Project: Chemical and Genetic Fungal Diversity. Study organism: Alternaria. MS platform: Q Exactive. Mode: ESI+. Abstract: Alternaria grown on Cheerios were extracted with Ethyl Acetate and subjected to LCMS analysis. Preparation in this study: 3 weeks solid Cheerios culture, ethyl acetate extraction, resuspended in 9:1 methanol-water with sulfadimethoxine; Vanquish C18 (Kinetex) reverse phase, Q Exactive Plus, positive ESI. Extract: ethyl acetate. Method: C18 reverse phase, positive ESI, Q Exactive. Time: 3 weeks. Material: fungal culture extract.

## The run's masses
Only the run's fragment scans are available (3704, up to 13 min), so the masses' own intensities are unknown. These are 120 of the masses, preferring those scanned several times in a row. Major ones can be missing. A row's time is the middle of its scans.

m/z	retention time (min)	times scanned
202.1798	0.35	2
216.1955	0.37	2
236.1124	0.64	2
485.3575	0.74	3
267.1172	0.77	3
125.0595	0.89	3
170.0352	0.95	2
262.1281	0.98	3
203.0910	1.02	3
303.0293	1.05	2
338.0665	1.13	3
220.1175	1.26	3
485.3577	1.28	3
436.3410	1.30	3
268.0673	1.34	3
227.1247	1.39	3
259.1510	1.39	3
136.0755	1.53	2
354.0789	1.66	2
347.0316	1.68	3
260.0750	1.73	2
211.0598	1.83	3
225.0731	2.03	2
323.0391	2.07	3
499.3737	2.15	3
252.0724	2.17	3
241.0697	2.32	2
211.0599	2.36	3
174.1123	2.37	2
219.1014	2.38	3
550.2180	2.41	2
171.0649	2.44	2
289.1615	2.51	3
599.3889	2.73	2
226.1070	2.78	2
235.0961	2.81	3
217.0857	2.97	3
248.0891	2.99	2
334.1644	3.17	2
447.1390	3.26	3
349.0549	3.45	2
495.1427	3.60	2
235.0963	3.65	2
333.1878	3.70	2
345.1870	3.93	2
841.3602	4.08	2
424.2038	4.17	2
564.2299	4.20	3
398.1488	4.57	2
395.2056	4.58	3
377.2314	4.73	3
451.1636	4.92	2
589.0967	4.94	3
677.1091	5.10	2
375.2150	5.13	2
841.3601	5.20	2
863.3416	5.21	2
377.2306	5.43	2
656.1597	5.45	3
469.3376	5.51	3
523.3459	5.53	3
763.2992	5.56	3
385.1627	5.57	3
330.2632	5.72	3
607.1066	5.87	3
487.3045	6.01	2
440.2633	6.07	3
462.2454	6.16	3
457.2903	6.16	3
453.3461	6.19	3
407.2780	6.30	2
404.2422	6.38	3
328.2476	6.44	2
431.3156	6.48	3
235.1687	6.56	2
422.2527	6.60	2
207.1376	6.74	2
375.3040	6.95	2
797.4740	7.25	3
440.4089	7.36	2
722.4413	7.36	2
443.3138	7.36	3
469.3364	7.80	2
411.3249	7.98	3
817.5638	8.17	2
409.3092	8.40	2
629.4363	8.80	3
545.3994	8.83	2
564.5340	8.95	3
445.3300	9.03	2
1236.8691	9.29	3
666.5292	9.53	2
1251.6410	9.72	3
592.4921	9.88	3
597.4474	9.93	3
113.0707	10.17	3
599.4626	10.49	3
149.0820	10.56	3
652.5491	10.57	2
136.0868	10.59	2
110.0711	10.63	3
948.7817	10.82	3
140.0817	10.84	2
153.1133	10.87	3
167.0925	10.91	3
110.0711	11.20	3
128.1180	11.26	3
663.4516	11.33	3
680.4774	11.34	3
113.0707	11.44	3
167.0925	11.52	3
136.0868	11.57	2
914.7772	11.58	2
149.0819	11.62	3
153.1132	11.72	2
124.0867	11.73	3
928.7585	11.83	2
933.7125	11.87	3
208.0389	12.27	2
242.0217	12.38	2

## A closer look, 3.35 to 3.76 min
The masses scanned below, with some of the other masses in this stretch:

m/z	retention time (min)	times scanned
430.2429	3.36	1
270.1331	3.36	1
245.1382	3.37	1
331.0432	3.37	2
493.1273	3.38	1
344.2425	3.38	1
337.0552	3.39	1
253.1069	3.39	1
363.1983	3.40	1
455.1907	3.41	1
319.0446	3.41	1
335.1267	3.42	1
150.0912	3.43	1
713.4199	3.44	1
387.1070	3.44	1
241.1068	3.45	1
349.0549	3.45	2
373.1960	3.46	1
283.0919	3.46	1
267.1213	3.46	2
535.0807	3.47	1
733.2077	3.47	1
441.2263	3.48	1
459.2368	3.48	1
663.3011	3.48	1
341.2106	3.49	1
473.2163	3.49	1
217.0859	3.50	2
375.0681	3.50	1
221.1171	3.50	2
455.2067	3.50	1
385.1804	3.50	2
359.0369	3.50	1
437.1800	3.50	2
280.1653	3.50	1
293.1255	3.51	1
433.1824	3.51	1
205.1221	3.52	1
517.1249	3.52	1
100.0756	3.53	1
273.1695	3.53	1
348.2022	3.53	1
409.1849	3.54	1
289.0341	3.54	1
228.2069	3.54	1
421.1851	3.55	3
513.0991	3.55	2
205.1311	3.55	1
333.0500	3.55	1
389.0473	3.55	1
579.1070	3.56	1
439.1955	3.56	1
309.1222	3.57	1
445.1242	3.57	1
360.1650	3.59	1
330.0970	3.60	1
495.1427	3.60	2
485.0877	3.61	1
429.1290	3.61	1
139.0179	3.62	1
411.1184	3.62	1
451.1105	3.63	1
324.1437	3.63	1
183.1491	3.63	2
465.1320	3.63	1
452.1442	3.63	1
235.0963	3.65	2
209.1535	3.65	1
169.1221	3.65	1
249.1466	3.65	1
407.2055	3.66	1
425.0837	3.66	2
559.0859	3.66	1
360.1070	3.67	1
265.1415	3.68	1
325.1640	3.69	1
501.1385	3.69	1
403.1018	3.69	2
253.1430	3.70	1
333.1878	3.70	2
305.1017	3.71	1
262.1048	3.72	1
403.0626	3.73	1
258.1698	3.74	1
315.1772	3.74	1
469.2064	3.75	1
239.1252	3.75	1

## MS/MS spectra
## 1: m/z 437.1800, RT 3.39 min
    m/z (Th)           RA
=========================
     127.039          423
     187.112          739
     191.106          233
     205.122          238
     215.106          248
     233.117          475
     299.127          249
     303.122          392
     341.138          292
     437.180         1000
The ion is C22H29O9+. (p = 0.99).
Peak assignments:
  127.039 C6H7O3+
  187.112 C13H15O+
  191.106 C12H15O2+
  205.122 C13H17O2+
  215.106 C14H15O2+
  233.117 C14H17O3+
  299.127 C18H19O4+
  303.122 C17H19O5+
  341.138 C20H21O5+
  437.180 C22H29O9+ precursor

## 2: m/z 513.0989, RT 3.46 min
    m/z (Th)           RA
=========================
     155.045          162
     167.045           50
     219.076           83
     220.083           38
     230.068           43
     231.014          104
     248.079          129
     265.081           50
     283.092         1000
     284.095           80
Ion C21H25N2O9S2+, likely [M+H]+ of C21H24N2O9S2; structure open. (p = 0.81).
Candidates for C21H24N2O9S2 [M+H]+, with the chance of each:
  Pretrichodermamide F, COc1ccc(C2SSC34CC5(O)C(O)C=CC(O)C5ON3C(=O)C2N(C)C4=O)c(O)c1OC, p=21%
  none of these, p=79%
Peak assignments:
  155.045 C6H7N2O3+
  167.045 C7H7N2O3+
  219.076 C11H11N2O3+
  248.079 C12H12N2O4+•

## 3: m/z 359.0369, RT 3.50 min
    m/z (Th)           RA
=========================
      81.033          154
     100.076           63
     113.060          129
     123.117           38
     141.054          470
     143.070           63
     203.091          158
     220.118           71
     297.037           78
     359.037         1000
Small ions: 143.070 C7H11O3+, 141.054 C7H9O3+, 123.117 C9H15+, 113.060 C6H9O2+, 100.076 C5H10NO+, 81.033 C5H5O+. Formula candidates: C13H15N2O6S2+, score 0.12.

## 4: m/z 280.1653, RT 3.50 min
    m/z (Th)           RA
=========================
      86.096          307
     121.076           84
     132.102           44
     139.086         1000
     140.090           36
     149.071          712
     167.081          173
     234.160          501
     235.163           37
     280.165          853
Ion C14H22N3O3+, likely [M+H]+ of C14H21N3O3; structure open. (p = 0.86).
Peak assignments:
  86.096 C5H12N+
  121.076 C7H9N2+
  132.102 C6H14NO2+
  139.086 C7H11N2O+
  149.071 C8H9N2O+
  167.081 C8H11N2O2+
  234.160 C13H20N3O+ loss of CH2O2
  280.165 C14H22N3O3+ precursor

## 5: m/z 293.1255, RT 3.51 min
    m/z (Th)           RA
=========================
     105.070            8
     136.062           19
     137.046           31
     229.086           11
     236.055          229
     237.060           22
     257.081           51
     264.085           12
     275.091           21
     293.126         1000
[M+Na]+ of C16H18N2O2; best candidate, uncertain: Quinolactacin A, CCC(C)C1N=C(O)c2c1n(C)c1ccccc1c2=O. (p = 0.58).
Candidates for C16H18N2O2 [M+Na]+, with the chance of each:
  Quinolactacin A, CCC(C)C1N=C(O)c2c1n(C)c1ccccc1c2=O, p=58%
  Quinolactacin E, CC(C)CC1NC(=O)c2c1n(C)c1ccccc1c2=O, p=9%
  none of these, p=33%
Peak assignments:
  236.055 C12H9N2NaO2+•
  293.126 C16H18N2NaO2+ precursor

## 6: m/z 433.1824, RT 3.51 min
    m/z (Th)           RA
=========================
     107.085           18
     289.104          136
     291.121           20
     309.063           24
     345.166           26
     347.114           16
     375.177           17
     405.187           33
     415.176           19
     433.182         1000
The ion is C21H30NaO8+. (p = 0.97).
Peak assignments:
  107.085 C8H11+
  289.104 C14H18NaO5+
  291.121 C14H20NaO5+
  345.166 C18H26NaO5+ loss of C3H4O3
  375.177 C19H28NaO6+ loss of C2H2O2
  405.187 C20H30NaO7+ loss of CO
  433.182 C21H30NaO8+ precursor

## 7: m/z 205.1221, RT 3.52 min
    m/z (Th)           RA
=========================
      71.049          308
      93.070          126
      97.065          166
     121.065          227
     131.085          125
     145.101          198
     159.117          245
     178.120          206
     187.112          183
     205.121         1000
The ion is C13H17O2+. (p = 0.98).
Peak assignments:
  71.049 C4H7O+
  93.070 C7H9+
  97.065 C6H9O+
  121.065 C8H9O+ loss of C5H8O
  131.085 C10H11+ loss of C3H6O2
  145.101 C11H13+ loss of C2H4O2
  159.117 C12H15+ loss of CH2O2
  187.112 C13H15O+ loss of H2O
  205.121 C13H17O2+ precursor

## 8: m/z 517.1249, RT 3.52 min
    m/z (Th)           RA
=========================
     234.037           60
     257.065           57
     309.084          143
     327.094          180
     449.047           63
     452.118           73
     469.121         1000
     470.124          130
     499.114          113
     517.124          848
Mass differences fit H2O to 499.114, CH4S to 469.121.

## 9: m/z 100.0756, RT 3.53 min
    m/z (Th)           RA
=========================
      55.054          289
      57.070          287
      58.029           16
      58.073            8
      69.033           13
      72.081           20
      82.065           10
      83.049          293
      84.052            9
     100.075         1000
The ion is C5H10NO+. (p = 1.00).
Peak assignments:
  55.054 C4H7+ loss of CH3NO
  57.070 C4H9+ loss of HNCO
  58.029 C2H4NO+ loss of C3H6
  69.033 C4H5O+ loss of CH5N
  72.081 C4H10N+ loss of CO
  83.049 C5H7O+ loss of NH3
  100.075 C5H10NO+ precursor

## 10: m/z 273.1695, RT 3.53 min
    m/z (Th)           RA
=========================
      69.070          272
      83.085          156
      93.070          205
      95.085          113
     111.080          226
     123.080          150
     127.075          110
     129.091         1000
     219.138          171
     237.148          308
Tentative composition C14H25O5+. (p = 0.57).
Peak assignments:
  69.070 C5H9+
  83.085 C6H11+
  93.070 C7H9+
  95.085 C7H11+
  111.080 C7H11O+
  123.080 C8H11O+
  127.075 C7H11O2+
  129.091 C7H13O2+
  219.138 C14H19O2+ loss of 3 H2O
  237.148 C14H21O3+ loss of 2 H2O

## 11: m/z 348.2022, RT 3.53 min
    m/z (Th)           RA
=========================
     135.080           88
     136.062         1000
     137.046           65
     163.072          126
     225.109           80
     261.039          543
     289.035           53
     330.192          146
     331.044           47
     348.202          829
Tentative composition C17H26N5O3+. (p = 0.57).
Peak assignments:
  135.080 C9H11O+
  136.062 C5H6N5+
  137.046 C5H5N4O+
  330.192 C17H24N5O2+ loss of H2O
  348.202 C17H26N5O3+ precursor

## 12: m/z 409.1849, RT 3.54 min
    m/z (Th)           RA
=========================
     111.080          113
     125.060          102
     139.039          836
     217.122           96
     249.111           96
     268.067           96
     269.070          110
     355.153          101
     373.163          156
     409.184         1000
Ion C21H29O8+, likely [M+H]+ of C21H28O8; structure open. (p = 0.95).
Peak assignments:
  111.080 C7H11O+
  125.060 C7H9O2+
  139.039 C7H7O3+
  217.122 C14H17O2+
  249.111 C14H17O4+
  355.153 C21H23O5+ loss of 3 H2O
  373.163 C21H25O6+ loss of 2 H2O
  409.184 C21H29O8+ precursor

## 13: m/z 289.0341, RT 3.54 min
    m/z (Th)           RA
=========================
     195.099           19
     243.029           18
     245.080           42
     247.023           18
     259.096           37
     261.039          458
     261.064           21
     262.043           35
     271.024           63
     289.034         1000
Ion C14H9O7+, likely [M+H]+ of C14H8O7; structure open. (p = 0.75).
Peak assignments:
  243.029 C13H7O5+ loss of CH2O2
  247.023 C12H7O6+ loss of C2H2O
  261.039 C13H9O6+ loss of CO
  289.034 C14H9O7+ precursor

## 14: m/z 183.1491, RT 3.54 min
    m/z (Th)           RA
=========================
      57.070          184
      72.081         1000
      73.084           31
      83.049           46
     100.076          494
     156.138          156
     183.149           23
The ion is C10H19N2O+. (p = 1.00).
Peak assignments:
  57.070 C4H9+
  72.081 C4H10N+
  83.049 C5H7O+
  100.076 C5H10NO+ loss of C5H9N
  156.138 C9H18NO+ loss of HCN
  183.149 C10H19N2O+ precursor

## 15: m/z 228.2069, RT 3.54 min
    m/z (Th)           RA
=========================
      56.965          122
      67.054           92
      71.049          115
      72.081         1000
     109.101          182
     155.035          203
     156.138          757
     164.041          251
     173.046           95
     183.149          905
The ion is C12H26N3O+. A better scan would help confirm this. (p = 0.94).
Peak assignments:
  67.054 C5H7+
  71.049 C4H7O+
  72.081 C4H10N+
  109.101 C8H13+
  156.138 C9H18NO+ loss of C3H8N2
  183.149 C10H19N2O+ loss of C2H7N

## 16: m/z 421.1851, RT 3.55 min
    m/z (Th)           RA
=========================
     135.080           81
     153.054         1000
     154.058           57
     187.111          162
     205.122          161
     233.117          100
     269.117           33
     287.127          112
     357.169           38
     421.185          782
Ion C22H29O8+, likely [M+H]+ of C22H28O8; structure open. (p = 0.97).
Candidates for C22H28O8 [M+H]+, with the chance of each:
  Emerone A, Cc1oc(=O)c2c(c1C)OC1(C)C(O)C(=O)C3(O)C(C)(C)C(=O)CC3(O)C(C)C1C2, p=7%
  Aspertetranone C, Cc1oc(=O)c2c(c1C)OC1(C)C(C2)C(C)C2(O)CC(=O)C(C)(C)C(=O)C2(O)C1O, p=7%
  none of these, p=86%
Peak assignments:
  135.080 C9H11O+
  153.054 C8H9O3+
  187.111 C13H15O+
  205.122 C13H17O2+
  233.117 C14H17O3+
  287.127 C17H19O4+
  421.185 C22H29O8+ precursor

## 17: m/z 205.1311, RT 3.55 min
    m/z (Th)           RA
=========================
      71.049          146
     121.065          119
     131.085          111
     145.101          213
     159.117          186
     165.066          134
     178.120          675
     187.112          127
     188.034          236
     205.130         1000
Tentative composition C10H18N2NaO+. A better scan would help confirm this. (p = 0.82).
Peak assignments:
  71.049 C4H7O+
  121.065 C8H9O+
  131.085 C10H11+
  178.120 C9H17NNaO+ loss of HCN
  205.130 C10H18N2NaO+ precursor

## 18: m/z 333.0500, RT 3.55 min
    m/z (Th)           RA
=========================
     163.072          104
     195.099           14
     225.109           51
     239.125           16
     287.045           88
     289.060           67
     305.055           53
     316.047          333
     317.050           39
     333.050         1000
Mass differences fit CO to 305.055, CO2 to 289.060, CH2O2 to 287.045.

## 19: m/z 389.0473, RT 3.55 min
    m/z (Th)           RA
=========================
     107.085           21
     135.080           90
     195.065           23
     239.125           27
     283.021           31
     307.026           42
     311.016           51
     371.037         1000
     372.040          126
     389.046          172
Tentative composition C16H14NaO10+. (p = 0.57).
Peak assignments:
  135.080 C9H11O+
  311.016 C14H8NaO7+ loss of C2H6O3
  371.037 C16H12NaO9+ loss of H2O
  389.046 C16H14NaO10+ precursor

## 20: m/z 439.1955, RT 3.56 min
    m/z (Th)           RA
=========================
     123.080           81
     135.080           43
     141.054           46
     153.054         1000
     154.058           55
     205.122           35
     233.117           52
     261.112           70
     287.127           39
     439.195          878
Ion C22H31O9+, likely [M+H]+ of C22H30O9; structure open. (p = 0.85).
Peak assignments:
  123.080 C8H11O+
  135.080 C9H11O+
  141.054 C7H9O3+
  153.054 C8H9O3+
  233.117 C14H17O3+
  261.112 C15H17O4+
  439.195 C22H31O9+ precursor

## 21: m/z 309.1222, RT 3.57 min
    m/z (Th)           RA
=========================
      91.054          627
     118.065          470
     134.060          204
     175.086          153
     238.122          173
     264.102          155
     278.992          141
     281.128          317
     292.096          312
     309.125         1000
Mass differences fit NH3 to 292.096, CO to 281.128, CH3NO to 264.102. Formula candidates: C18H17N2O3+, score 0.80. The first would be C18H16N2O3 as [M+H]+. If C18H17N2O3+: fragment formulas: 292.096 C18H14NO3+, 281.128 C17H17N2O2+, 264.102 C17H14NO2+, 238.122 C16H16NO+, 175.086 C10H11N2O+, 134.060 C8H8NO+, 118.065 C8H8N+, 91.054 C7H7+.

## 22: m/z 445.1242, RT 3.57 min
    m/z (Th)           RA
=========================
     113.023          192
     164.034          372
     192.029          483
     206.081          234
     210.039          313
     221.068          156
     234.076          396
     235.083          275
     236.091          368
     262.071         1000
Small ions: 113.023 C5H5O3+. Formula candidates: C21H21N2O9+, score 0.20.

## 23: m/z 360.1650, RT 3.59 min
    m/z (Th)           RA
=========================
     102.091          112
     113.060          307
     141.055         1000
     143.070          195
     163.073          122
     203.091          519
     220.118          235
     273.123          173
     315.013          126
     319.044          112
Tentative composition C16H26NO8+. Another ion of the same compound would help confirm this. (p = 0.58).
Peak assignments:
  102.091 C5H12NO+
  113.060 C6H9O2+
  141.055 C7H9O3+
  143.070 C7H11O3+
  203.091 C9H15O5+
  220.118 C9H18NO5+

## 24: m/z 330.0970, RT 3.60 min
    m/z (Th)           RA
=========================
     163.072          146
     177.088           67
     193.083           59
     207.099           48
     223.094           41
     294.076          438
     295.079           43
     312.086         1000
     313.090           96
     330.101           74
Mass differences fit H2O to 312.086, 2 H2O to 294.076. Formula candidates: C17H16NO6+, score 0.86; C12H21NNaO6S+, score 0.10. The first would be C17H15NO6 as [M+H]+. If C17H16NO6+: fragment formulas: 312.086 C17H14NO5+, 294.076 C17H12NO4+.

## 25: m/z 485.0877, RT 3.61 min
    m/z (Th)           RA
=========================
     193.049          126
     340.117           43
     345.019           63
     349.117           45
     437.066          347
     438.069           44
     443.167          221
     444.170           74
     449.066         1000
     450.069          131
Tentative composition C22H18ClF4N2O4+. (p = 0.63).
Candidates for C22H17ClF4N2O4 [M+H]+, with the chance of each:
  O=C(CC(CO)(CO)C(F)(F)F)c1cc(-c2ccc(Cl)cc2)nn(-c2cccc(F)c2)c1=O, p=14%
  none of these, p=86%
Peak assignments:
  193.049 C10H9O4+
  437.066 C21H14ClF4N2O2+ loss of CH4O2
  449.066 C22H14ClF4N2O2+ loss of 2 H2O

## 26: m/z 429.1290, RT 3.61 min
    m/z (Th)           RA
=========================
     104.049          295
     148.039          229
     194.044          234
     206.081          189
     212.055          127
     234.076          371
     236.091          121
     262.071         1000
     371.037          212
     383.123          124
Ion C21H21N2O8+, likely [M+H]+ of C21H20N2O8; structure open. (p = 0.90). Class: Coumarins and derivatives.
Candidates, with the chance of each:
  COc1ccc2cc(N(C)C(=O)C3=NOC4C5OC5C=CC4(O)C3)c(=O)oc2c1OC as [M+H]+, p=18%
  Trichodermamide C, COc1ccc2cc(N(C)C(=O)C3=NOC4C(O)C=CC(O)C4(O)C3)c(=O)oc2c1OC as [M+H-H2O]+, p=5%
  COc1ccc2cc(N(C)C(=O)C3=NOC4C=CC5OC5C4(O)C3)c(=O)oc2c1OC as [M+H]+, p=3%
  none of these, p=74%
Peak assignments:
  104.049 C7H6N+
  148.039 C8H6NO2+
  194.044 C9H8NO4+
  206.081 C11H12NO3+
  212.055 C9H10NO5+
  234.076 C12H12NO4+
  236.091 C12H14NO4+
  262.071 C13H12NO5+
  383.123 C20H19N2O6+ loss of CH2O2

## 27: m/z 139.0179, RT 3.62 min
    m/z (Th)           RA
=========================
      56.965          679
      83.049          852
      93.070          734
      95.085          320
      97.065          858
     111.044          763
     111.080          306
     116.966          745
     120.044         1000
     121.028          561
No confident match or formula.

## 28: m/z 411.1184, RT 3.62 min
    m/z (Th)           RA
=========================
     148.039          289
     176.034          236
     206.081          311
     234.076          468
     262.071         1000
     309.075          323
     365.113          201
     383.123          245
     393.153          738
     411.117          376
Comes out with scan 26, and the two masses fit one molecule, C21H20N2O8, as [M+H]+ there and [M+H-H2O]+ here. The ion is then C21H19N2O7+.
Candidates, with the chance of each:
  COc1ccc2cc(N(C)C(=O)C3=NOC4C5OC5C=CC4(O)C3)c(=O)oc2c1OC as [M+H-H2O]+, p=20%
  COc1ccc2cc(N(C)C(=O)C3=NOC4C(=C3)C=CC3OC34)c(=O)oc2c1OC as [M+H]+ (in silico), p=13%
  COc1ccc2cc(N(C)C(=O)C3=NOC4C=CC5OC5C4(O)C3)c(=O)oc2c1OC as [M+H-H2O]+, p=8%
  Trichodermamide F, COc1ccc2cc(N(C)C(=O)C3=NOC4C(=C3)C=CC(O)C4O)c(=O)oc2c1OC as [M+H-H2O]+, p=6%
  none of these, p=53%
Peak assignments:
  148.039 C8H6NO2+
  176.034 C9H6NO3+
  206.081 C11H12NO3+
  234.076 C12H12NO4+
  262.071 C13H12NO5+
  309.075 C18H13O5+
  365.113 C20H17N2O5+ loss of CH2O2
  383.123 C20H19N2O6+ loss of CO
  411.117 C21H19N2O7+ precursor

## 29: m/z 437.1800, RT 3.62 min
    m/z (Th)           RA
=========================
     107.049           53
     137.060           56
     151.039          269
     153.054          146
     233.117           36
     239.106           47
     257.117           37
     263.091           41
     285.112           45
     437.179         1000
Ion C22H29O9+, likely [M+H]+ of C22H28O9; structure open. (p = 0.91).
Peak assignments:
  107.049 C7H7O+
  137.060 C8H9O2+
  151.039 C8H7O3+
  153.054 C8H9O3+
  233.117 C14H17O3+
  239.106 C16H15O2+
  257.117 C16H17O3+
  263.091 C14H15O5+
  285.112 C17H17O4+
  437.179 C22H29O9+ precursor

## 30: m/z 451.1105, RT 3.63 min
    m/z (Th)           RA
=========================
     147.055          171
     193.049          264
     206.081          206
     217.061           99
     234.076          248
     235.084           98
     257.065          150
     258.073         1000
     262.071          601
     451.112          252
Appears at about the same time as scan 26, and the two masses fit one molecule, C21H20N2O8, as [M+H]+ there and [M+Na]+ here. The ion is then C21H20N2NaO8+.
Peak assignments:
  147.055 C8H7N2O+
  193.049 C10H9O4+
  206.081 C11H12NO3+
  217.061 C11H9N2O3+
  234.076 C12H12NO4+
  235.084 C13H12N2NaO+
  257.065 C11H13O7+
  258.073 C12H13NNaO4+
  262.071 C13H12NO5+
  451.112 C21H20N2NaO8+ precursor

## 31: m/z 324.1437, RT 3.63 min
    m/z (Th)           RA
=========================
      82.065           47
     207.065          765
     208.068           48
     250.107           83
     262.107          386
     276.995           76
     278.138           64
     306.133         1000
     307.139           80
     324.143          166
Ion C16H22NO6+, likely [M+H]+ of C16H21NO6; structure open. (p = 0.75).
Peak assignments:
  82.065 C5H8N+
  207.065 C11H11O4+
  250.107 C13H16NO4+ loss of C3H6O2
  262.107 C14H16NO4+ loss of C2H6O2
  278.138 C15H20NO4+ loss of CH2O2
  306.133 C16H20NO5+ loss of H2O
  324.143 C16H22NO6+ precursor

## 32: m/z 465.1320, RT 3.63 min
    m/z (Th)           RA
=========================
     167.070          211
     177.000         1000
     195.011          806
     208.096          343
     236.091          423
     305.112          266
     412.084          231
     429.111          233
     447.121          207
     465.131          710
Ion C21H25N2O8S+, likely [M+H]+ of C21H24N2O8S; structure open. (p = 0.97). Class: Carboxylic acids and derivatives.
Peak assignments:
  167.070 C9H11O3+
  177.000 C9H5O2S+
  195.011 C9H7O3S+
  208.096 C11H14NO3+
  236.091 C12H14NO4+
  305.112 C15H17N2O5+
  412.084 C21H18NO6S+ loss of 2 H2O + NH3
  429.111 C21H21N2O6S+ loss of 2 H2O
  447.121 C21H23N2O7S+ loss of H2O
  465.131 C21H25N2O8S+ precursor

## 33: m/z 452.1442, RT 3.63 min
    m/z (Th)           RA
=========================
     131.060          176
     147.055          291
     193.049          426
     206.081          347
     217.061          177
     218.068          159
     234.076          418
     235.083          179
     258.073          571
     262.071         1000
Tentative composition C23H22N3O7+. Another ion of the same compound would help confirm this. (p = 0.89).
Peak assignments:
  131.060 C8H7N2+
  147.055 C8H7N2O+
  193.049 C10H9O4+
  206.081 C11H12NO3+
  217.061 C11H9N2O3+
  218.068 C11H10N2O3+•
  234.076 C12H12NO4+
  235.083 C12H13NO4+•
  258.073 C11H14O7+•
  262.071 C13H12NO5+

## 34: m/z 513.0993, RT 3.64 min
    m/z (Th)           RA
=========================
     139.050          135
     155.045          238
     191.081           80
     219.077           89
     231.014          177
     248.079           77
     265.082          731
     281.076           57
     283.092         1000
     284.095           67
Ion C21H25N2O9S2+, likely [M+H]+ of C21H24N2O9S2; structure open. (p = 0.78).
Candidates for C21H24N2O9S2 [M+H]+, with the chance of each:
  Pretrichodermamide F, COc1ccc(C2SSC34CC5(O)C(O)C=CC(O)C5ON3C(=O)C2N(C)C4=O)c(O)c1OC, p=21%
  none of these, p=79%
Peak assignments:
  139.050 C6H7N2O2+
  155.045 C6H7N2O3+
  191.081 C10H11N2O2+
  219.077 C11H11N2O3+

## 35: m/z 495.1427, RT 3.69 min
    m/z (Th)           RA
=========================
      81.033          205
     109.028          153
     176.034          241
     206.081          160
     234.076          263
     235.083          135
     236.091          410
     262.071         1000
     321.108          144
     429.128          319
Reads as metal adduct ion. (p = 0.61)

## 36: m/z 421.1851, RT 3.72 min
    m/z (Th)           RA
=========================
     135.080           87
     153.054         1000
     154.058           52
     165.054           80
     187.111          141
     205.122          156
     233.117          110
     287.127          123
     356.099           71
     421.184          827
Ion C22H29O8+, likely [M+H]+ of C22H28O8; structure open. (p = 0.96).
Candidates for C22H28O8 [M+H]+, with the chance of each:
  Emerone A, Cc1oc(=O)c2c(c1C)OC1(C)C(O)C(=O)C3(O)C(C)(C)C(=O)CC3(O)C(C)C1C2, p=7%
  Aspertetranone C, Cc1oc(=O)c2c(c1C)OC1(C)C(C2)C(C)C2(O)CC(=O)C(C)(C)C(=O)C2(O)C1O, p=7%
  none of these, p=86%
Peak assignments:
  135.080 C9H11O+
  153.054 C8H9O3+
  165.054 C9H9O3+
  187.111 C13H15O+
  205.122 C13H17O2+
  233.117 C14H17O3+
  287.127 C17H19O4+
  421.184 C22H29O8+ precursor

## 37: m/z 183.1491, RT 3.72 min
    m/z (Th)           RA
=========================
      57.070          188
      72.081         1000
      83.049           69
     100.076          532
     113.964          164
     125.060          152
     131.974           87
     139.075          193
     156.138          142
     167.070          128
Tentative composition C10H19N2O+. Another ion of the same compound would help confirm this. (p = 0.68).
Peak assignments:
  57.070 C4H9+
  72.081 C4H10N+
  83.049 C5H7O+
  100.076 C5H10NO+ loss of C5H9N
  156.138 C9H18NO+ loss of HCN

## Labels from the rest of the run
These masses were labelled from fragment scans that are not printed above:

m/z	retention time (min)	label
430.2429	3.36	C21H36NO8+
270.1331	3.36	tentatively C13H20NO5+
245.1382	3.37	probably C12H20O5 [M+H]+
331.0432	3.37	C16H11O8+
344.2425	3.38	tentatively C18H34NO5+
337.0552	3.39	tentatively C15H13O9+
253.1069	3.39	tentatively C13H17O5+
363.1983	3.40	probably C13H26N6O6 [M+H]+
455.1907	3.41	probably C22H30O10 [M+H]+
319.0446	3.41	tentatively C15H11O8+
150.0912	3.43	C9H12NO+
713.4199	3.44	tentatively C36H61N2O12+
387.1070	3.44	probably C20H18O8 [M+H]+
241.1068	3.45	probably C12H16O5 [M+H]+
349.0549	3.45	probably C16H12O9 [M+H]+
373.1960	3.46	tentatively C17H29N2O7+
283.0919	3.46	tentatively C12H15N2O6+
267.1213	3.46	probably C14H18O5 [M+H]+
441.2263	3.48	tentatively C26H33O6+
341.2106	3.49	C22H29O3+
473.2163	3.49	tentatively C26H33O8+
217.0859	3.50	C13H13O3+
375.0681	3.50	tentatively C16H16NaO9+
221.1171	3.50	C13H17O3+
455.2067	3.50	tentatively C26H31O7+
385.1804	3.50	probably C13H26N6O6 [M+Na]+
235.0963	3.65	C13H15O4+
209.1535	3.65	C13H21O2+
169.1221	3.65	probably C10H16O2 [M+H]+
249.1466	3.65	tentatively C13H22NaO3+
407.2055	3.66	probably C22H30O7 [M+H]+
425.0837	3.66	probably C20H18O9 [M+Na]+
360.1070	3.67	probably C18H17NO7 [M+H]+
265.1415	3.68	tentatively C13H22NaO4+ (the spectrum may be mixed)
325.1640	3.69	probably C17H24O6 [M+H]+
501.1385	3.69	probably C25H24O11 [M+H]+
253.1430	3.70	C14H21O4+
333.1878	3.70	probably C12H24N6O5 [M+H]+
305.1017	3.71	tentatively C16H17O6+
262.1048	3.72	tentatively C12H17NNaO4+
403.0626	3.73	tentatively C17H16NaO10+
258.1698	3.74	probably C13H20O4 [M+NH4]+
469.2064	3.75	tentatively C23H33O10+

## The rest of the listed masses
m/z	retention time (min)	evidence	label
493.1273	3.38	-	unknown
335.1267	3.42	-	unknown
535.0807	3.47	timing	probably [M+Na]+ of the molecule that gives 513.0991 (C21H24N2O9S2)
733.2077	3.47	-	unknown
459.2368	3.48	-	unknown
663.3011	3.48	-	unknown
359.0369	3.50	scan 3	unknown
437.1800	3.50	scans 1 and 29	probably C22H28O9 [M+H]+
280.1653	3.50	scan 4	probably C14H21N3O3 [M+H]+
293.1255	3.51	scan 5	tentatively Quinolactacin A, C16H18N2O2 [M+Na]+
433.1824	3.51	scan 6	C21H30NaO8+
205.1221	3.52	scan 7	C13H17O2+
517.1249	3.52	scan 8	unknown
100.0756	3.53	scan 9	C5H10NO+
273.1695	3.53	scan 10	tentatively C14H25O5+
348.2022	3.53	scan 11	tentatively C17H26N5O3+
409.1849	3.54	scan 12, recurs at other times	probably C21H28O8 [M+H]+ (perhaps background, or a peak's tail)
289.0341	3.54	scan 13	probably C14H8O7 [M+H]+
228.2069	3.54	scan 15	probably C12H26N3O+
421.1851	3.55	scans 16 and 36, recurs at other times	probably C22H28O8 [M+H]+ (perhaps background, or a peak's tail)
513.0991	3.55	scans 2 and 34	probably C21H24N2O9S2 [M+H]+
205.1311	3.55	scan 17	tentatively C10H18N2NaO+
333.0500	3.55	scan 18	unknown
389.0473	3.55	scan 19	tentatively C16H14NaO10+
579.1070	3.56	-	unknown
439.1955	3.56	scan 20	probably C22H30O9 [M+H]+
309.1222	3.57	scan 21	unknown
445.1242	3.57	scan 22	unknown
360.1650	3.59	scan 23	tentatively C16H26NO8+
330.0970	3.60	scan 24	unknown
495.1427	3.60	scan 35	probably a metal adduct ion
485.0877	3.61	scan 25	tentatively C22H18ClF4N2O4+
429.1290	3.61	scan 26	probably C21H20N2O8 [M+H]+
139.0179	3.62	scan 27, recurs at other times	unknown (perhaps background, or a peak's tail)
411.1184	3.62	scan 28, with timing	probably [M+H-H2O]+ of the molecule that gives 429.1290 (C21H20N2O8)
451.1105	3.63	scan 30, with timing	probably [M+Na]+ of the molecule that gives 429.1290 (C21H20N2O8)
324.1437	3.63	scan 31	probably C16H21NO6 [M+H]+
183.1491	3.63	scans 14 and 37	C10H19N2O+
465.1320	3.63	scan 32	probably C21H24N2O8S [M+H]+
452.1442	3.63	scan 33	tentatively C23H22N3O7+
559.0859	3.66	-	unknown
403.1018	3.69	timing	probably [M+H]+ of the molecule that gives 425.0837 (C20H18O9)
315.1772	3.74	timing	probably [M+H-H2O]+ of the molecule that gives 333.1878 (C12H24N6O5)
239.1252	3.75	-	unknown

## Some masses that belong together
- At 3.55 min, 2 masses probably come from one molecule, C21H24N2O9S2: 513.0991 [M+H]+ and 535.0807 [M+Na]+.
- At 3.61 min, 3 masses probably come from one molecule, C21H20N2O8: 429.1290 [M+H]+, 451.1105 [M+Na]+ and 411.1184 [M+H-H2O]+.
- At 3.66 min, 2 masses probably come from one molecule, C20H18O9: 425.0837 [M+Na]+ and 403.1018 [M+H]+.
- At 3.70 min, 2 masses probably come from one molecule, C12H24N6O5: 333.1878 [M+H]+ and 315.1772 [M+H-H2O]+.